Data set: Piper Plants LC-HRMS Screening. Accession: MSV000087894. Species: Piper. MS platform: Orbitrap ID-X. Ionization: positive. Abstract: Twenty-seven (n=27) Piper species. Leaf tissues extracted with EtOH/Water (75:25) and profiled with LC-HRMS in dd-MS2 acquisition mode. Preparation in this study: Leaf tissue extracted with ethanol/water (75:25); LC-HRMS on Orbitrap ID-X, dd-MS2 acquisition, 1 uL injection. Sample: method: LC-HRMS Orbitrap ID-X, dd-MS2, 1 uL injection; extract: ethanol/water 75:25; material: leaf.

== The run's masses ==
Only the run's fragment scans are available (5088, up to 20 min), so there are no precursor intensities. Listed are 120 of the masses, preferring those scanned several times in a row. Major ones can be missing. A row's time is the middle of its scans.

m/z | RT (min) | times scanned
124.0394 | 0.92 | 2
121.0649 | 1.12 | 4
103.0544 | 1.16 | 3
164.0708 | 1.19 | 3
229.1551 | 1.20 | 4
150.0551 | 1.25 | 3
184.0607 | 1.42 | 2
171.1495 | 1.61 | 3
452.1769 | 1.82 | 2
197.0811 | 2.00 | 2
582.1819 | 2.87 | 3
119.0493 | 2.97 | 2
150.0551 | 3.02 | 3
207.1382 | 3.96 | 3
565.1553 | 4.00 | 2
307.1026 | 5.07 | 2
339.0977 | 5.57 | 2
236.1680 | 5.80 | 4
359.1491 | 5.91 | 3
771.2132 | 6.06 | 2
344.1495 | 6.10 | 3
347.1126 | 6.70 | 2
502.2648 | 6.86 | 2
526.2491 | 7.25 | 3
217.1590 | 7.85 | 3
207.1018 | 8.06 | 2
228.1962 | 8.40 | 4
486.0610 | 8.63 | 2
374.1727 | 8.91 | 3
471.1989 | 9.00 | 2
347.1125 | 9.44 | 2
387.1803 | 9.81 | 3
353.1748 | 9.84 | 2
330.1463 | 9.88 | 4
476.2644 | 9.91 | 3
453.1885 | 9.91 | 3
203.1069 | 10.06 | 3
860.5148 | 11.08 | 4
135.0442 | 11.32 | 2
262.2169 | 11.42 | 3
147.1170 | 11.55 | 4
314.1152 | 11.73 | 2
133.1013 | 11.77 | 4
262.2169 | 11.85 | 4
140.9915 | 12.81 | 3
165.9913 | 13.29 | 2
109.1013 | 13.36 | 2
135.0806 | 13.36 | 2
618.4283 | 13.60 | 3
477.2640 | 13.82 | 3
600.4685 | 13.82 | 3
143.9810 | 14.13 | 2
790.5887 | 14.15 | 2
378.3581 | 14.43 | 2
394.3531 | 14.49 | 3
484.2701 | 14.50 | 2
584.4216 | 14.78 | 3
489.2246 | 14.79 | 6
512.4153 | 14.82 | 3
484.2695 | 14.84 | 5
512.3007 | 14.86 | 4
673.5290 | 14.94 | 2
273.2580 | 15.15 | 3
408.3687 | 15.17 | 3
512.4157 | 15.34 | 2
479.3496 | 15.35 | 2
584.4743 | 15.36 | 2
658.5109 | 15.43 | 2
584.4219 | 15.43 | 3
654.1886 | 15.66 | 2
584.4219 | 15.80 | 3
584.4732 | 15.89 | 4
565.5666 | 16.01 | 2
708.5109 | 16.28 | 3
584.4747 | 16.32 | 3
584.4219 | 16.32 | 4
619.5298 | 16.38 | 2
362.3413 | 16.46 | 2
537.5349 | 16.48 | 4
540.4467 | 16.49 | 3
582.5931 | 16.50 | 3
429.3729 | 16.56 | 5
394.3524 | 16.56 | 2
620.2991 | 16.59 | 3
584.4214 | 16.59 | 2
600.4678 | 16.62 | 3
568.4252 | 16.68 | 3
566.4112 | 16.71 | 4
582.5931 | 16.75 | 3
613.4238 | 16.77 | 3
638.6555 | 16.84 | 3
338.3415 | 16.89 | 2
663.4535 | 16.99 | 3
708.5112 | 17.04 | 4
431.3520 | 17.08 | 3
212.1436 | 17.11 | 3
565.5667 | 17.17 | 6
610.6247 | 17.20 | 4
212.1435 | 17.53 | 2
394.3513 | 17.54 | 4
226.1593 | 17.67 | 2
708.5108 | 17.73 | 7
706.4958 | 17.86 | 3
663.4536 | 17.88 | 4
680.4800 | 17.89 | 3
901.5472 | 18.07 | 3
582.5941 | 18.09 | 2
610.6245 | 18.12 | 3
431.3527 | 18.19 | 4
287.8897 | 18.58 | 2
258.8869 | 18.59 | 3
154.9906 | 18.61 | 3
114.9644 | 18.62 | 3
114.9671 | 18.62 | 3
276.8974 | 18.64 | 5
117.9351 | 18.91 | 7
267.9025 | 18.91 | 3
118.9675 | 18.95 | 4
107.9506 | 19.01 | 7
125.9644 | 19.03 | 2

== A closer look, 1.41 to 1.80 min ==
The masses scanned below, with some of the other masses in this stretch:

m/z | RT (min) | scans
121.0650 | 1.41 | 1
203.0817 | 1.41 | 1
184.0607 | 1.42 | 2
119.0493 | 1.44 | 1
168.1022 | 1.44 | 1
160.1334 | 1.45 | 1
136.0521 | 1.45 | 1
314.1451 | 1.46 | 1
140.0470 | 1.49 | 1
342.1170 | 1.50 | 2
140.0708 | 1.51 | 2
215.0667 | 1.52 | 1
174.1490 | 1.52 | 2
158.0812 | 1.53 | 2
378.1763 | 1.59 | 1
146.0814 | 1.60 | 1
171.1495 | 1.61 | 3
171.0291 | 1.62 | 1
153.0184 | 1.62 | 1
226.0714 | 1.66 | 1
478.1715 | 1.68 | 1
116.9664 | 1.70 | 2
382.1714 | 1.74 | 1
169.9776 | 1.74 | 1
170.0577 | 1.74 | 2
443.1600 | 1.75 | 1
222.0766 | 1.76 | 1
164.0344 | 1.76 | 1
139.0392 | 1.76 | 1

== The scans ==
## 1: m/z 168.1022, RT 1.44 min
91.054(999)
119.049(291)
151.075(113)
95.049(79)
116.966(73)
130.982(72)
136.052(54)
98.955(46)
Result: [M+H]+, C9H13NO2, C(CN)c1ccc(O)c(OC)c1, 3-methoxytyramine [level 2]. Compound class: Benzenoids > Phenols.
Assigned peaks:
- 151.075 C9H11O2+ (NH3 lost)
- 119.049 C8H7O+
- 95.049 C6H7O+ (C3H7NO lost)
- 91.054 C7H7+ benzyl/tropylium

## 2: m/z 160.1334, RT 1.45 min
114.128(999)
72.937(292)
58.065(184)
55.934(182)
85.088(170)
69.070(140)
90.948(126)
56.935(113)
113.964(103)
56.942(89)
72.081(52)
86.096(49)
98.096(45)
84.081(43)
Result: Composition C8H18NO2+; not identified further. Class: Carboxylic acids and derivatives.
Assigned peaks:
- 114.128 C7H16N+ (CH2O2 lost)
- 98.096 C6H12N+ (C2H6O2 lost)
- 86.096 C5H12N+ (C3H6O2 lost)
- 84.081 C5H10N+ (C3H8O2 lost)
- 72.081 C4H10N+ (C4H8O2 lost)
- 69.070 C5H9+ (C3H9NO2 lost)
- 58.065 C3H8N+ (C5H10O2 lost)

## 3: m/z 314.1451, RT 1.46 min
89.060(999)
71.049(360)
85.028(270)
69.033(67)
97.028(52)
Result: Composition C11H24NO9+; not identified further.
Assigned peaks:
- 97.028 C5H5O2+
- 89.060 C4H9O2+
- 85.028 C4H5O2+
- 71.049 C4H7O+
- 69.033 C4H5O+

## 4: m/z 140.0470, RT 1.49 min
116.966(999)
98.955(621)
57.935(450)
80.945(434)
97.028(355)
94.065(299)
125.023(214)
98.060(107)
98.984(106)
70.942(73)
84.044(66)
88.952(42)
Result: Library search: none. No confident formula. Low-mass fragments fit 125.023 C6H5O3+, 97.028 C5H5O2+, 84.044 C4H6NO+.

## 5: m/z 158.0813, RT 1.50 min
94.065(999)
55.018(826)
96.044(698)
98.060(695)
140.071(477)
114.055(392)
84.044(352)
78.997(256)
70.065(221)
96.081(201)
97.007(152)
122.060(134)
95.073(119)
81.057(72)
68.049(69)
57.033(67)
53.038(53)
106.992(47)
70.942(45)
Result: Ion formula probably C7H12NO3+.
Assigned peaks:
- 140.071 C7H10NO2+ (H2O lost)
- 122.060 C7H8NO+ (2 H2O lost)
- 114.055 C5H8NO2+ (C2H4O lost)
- 98.060 C5H8NO+ (C2H4O2 lost)
- 96.081 C6H10N+ (CH2O3 lost)
- 96.044 C5H6NO+ (C2H6O2 lost)
- 94.065 C6H8N+ (CH2O2 + H2O lost)
- 84.044 C4H6NO+ (C3H6O2 lost)
- 70.065 C4H8N+ (C3H4O3 lost)
- 68.049 C4H6N+ (C3H6O3 lost)
- 57.033 C3H5O+ (C4H7NO2 lost)
- 55.018 C3H3O+ (C4H9NO2 lost)
- 53.038 C4H5+ (C3H7NO3 lost)

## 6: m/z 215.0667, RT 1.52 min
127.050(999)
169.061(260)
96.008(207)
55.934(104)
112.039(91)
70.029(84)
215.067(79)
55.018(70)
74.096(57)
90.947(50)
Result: Ion C8H11N2O5+, likely [M+H]+ of C8H10N2O5; structure open. Class: Diazines.
Assigned peaks:
- 215.067 precursor
- 169.061 C7H9N2O3+ (CH2O2 lost)
- 127.050 C5H7N2O2+ (C3H4O3 lost)
- 112.039 C5H6NO2+ (C3H5NO3 lost)
- 96.008 C4H2NO2+ (C4H9NO3 lost)
- 70.029 C3H4NO+ (C5H7NO4 lost)
- 55.018 C3H3O+ (C5H8N2O4 lost)
Candidates for C8H10N2O5 [M+H]+, with the chance of each:
- Cn1c(=O)ccn(CC(O)C(=O)O)c1=O (in silico) (20%)
- Cn1ccc(=O)n(CC(O)C(=O)O)c1=O (in silico) (4%)
- not listed (76%)

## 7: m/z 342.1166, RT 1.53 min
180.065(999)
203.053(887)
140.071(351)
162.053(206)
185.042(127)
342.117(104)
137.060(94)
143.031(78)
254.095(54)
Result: Ion C13H21NNaO8+, likely [M+Na]+ of C13H21NO8; structure open.
Assigned peaks:
- 342.117 precursor
- 203.053 C6H12NaO6+ (C7H9NO2 lost)
- 185.042 C6H10NaO5+ (C7H11NO3 lost)
- 180.065 C9H10NO3+
- 162.053 C7H9NNaO2+ (C6H12O6 lost)
- 143.031 C4H8NaO4+ (C9H13NO4 lost)
- 140.071 C7H10NO2+
- 137.060 C8H9O2+

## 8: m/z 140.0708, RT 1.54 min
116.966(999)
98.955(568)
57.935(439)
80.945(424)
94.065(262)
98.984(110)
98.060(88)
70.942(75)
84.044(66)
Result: Ion formula probably C7H10NO2+. This ion alone may not settle the call. Much of the strong signal is not assigned to this ion.

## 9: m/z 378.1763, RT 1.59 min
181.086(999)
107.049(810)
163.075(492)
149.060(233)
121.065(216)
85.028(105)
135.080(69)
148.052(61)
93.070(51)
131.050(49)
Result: Ion C16H28NO9+, likely [M+NH4]+ of C16H24O9; structure open.
Assigned peaks:
- 181.086 C10H13O3+ (C6H15NO6 lost)
- 163.075 C10H11O2+
- 149.060 C9H9O2+
- 135.080 C9H11O+
- 131.050 C9H7O+
- 121.065 C8H9O+
- 107.049 C7H7O+
- 93.070 C7H9+
- 85.028 C4H5O2+

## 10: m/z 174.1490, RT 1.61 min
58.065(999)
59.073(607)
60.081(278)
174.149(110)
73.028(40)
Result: Composition C9H20NO2+; not identified further. Class: Carboxylic acids and derivatives.
Assigned peaks:
- 174.149 precursor
- 73.028 C3H5O2+ (C6H15N lost)
- 60.081 C3H10N+ (C6H10O2 lost)
- 58.065 C3H8N+ (C6H12O2 lost)

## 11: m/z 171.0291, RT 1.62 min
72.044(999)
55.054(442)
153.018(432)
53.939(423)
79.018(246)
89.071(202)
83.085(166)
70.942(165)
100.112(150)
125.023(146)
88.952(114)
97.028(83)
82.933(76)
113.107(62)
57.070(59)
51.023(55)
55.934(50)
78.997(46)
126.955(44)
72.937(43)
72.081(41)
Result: Ion C7H7O5+, likely [M+H]+ of C7H6O5; structure open. Much of the strong signal is not assigned to this ion.

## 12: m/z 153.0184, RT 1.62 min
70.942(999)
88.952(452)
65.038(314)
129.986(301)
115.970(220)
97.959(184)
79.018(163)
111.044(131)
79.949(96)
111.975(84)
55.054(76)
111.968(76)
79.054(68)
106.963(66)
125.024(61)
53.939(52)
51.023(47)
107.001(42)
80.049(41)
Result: Elutes with scan 11, and together they fit one molecule, C7H6O5, as [M+H]+ there and [M+H-H2O]+ here. That would make the ion C7H5O4+.

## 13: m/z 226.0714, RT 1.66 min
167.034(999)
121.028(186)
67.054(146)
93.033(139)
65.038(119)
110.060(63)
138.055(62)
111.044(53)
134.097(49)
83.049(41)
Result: Composition C10H12NO5+; not identified further.
Assigned peaks:
- 167.034 C8H7O4+ (C2H5NO lost)
- 138.055 C7H8NO2+ (C3H4O3 lost)
- 121.028 C7H5O2+ (C3H7NO3 lost)
- 111.044 C6H7O2+ (C4H5NO3 lost)
- 110.060 C6H8NO+ (C4H4O4 lost)
- 93.033 C6H5O+ (C4H7NO4 lost)
- 83.049 C5H7O+ (C5H5NO4 lost)
- 67.054 C5H7+ (C5H5NO5 lost)
- 65.038 C5H5+ (C5H7NO5 lost)

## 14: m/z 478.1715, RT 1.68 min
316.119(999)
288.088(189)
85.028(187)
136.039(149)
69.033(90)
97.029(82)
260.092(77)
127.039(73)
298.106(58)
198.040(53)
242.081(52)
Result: Ion C23H28NO10+, likely [M+H]+ of C23H27NO10; structure open.

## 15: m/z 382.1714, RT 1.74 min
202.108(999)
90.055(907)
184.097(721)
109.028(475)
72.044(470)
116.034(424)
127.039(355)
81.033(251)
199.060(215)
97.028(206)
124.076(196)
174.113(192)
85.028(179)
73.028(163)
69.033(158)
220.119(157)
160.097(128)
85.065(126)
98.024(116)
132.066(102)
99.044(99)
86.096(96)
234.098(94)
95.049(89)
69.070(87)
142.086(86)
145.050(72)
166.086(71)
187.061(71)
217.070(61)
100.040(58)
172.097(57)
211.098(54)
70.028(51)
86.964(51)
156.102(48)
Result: Composition C15H28NO10+; not identified further.
Assigned peaks:
- 234.098 C9H16NO6+ (C6H12O4 lost)
- 220.119 C9H18NO5+ (C6H10O5 lost)
- 217.070 C9H13O6+ (C6H15NO4 lost)
- 202.108 C9H16NO4+ (C6H12O6 lost)
- 199.060 C9H11O5+
- 184.097 C9H14NO3+ (C6H14O7 lost)
- 174.113 C8H16NO3+
- 172.097 C8H14NO3+
- 166.086 C9H12NO2+
- 160.097 C7H14NO3+
- 156.102 C8H14NO2+
- 142.086 C7H12NO2+
- 132.066 C5H10NO3+
- 127.039 C6H7O3+
- 124.076 C7H10NO+
- 116.034 C4H6NO3+
- 109.028 C6H5O2+
- 100.040 C4H6NO2+
- 99.044 C5H7O2+
- 98.024 C4H4NO2+
- 97.028 C5H5O2+
- 95.049 C6H7O+
- 90.055 C3H8NO2+
- 86.096 C5H12N+
- 85.065 C5H9O+
- 85.028 C4H5O2+
- 81.033 C5H5O+
- 73.028 C3H5O2+
- 72.044 C3H6NO+
- 70.028 C3H4NO+
- 69.070 C5H9+
- 69.033 C4H5O+

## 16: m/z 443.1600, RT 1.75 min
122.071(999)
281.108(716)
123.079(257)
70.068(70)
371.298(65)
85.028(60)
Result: Ion formula probably C18H27N4O7S+.
Assigned peaks:
- 123.079 C6H9N3+•
- 122.071 C6H8N3+
- 85.028 C4H5O2+
Candidates for C18H26N4O7S [M+H]+, with the chance of each:
- Cc1ncc(Cn2c(C)c(CCOC3OC(CO)C(O)C(O)C3O)sc2=O)c(N)n1 (in silico) (17%)
- not listed (83%)

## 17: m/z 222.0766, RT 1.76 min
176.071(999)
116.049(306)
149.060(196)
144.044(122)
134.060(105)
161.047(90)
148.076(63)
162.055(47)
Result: Ion C11H12NO4+, likely [M+H]+ of C11H11NO4; structure open.
Assigned peaks:
- 176.071 C10H10NO2+ (CH2O2 lost)
- 162.055 C9H8NO2+ (C2H4O2 lost)
- 149.060 C9H9O2+ (C2H3NO2 lost)
- 148.076 C9H10NO+ (C2H2O3 lost)
- 144.044 C9H6NO+ (C2H6O3 lost)
- 134.060 C8H8NO+ (C3H4O3 lost)
- 116.049 C8H6N+ (C3H6O4 lost)
Candidates for C11H11NO4 [M+H]+, with the chance of each:
- COc1cc2c(cc1O)C(C(=O)O)=NCC2 (in silico) (7%)
- COc1cc2c(cc1O)C=NC(C(=O)O)C2 (in silico) (6%)
- COc1cc2c(cc1O)CCN=C2C(=O)O (in silico) (4%)
- not listed (83%)

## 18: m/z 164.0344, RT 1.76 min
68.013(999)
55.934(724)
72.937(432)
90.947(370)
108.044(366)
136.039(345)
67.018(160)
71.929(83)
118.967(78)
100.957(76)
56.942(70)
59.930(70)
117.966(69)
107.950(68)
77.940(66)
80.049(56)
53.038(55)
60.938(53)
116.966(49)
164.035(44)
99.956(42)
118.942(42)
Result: Composition C8H6NO3+; not identified further.
Assigned peaks:
- 164.035 precursor
- 136.039 C7H6NO2+ (CO lost)
- 108.044 C6H6NO+ (C2O2 lost)
- 80.049 C5H6N+ (C3O3 lost)
- 68.013 C3H2NO+ (C5H4O2 lost)
- 67.018 C4H3O+ (C4H3NO2 lost)

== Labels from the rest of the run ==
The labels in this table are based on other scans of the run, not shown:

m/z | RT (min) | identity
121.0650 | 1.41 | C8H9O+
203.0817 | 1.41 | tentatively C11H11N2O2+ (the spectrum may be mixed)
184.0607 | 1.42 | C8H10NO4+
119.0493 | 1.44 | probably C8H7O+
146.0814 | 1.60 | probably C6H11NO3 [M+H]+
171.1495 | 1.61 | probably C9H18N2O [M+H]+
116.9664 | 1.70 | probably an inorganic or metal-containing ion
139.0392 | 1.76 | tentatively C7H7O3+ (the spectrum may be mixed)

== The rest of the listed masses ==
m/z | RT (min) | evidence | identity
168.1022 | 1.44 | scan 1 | putatively 3-methoxytyramine, C9H13NO2 [M+H]+
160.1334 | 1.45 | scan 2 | C8H18NO2+
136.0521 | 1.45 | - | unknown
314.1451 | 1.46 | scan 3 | C11H24NO9+
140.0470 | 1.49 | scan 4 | unknown
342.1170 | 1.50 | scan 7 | probably C13H21NO8 [M+Na]+
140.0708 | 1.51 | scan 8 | tentatively C7H10NO2+ (the spectrum may be mixed)
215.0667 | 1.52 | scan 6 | probably C8H10N2O5 [M+H]+
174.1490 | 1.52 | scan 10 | C9H20NO2+
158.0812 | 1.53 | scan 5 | tentatively C7H12NO3+
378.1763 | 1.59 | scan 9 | probably C16H24O9 [M+NH4]+
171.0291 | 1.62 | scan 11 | probably C7H6O5 [M+H]+ (the spectrum may be mixed)
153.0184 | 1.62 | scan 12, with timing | probably [M+H-H2O]+ of the molecule that gives 171.0291 (C7H6O5)
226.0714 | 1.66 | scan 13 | C10H12NO5+
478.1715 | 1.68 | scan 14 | probably C23H27NO10 [M+H]+
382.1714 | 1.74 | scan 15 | C15H28NO10+
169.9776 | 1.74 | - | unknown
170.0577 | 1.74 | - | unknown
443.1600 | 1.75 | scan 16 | tentatively C18H27N4O7S+
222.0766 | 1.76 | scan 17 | probably C11H11NO4 [M+H]+
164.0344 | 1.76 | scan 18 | C8H6NO3+

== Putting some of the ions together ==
- At 1.62 min, 2 masses probably come from one molecule, C7H6O5: 171.0291 [M+H]+ and 153.0184 [M+H-H2O]+.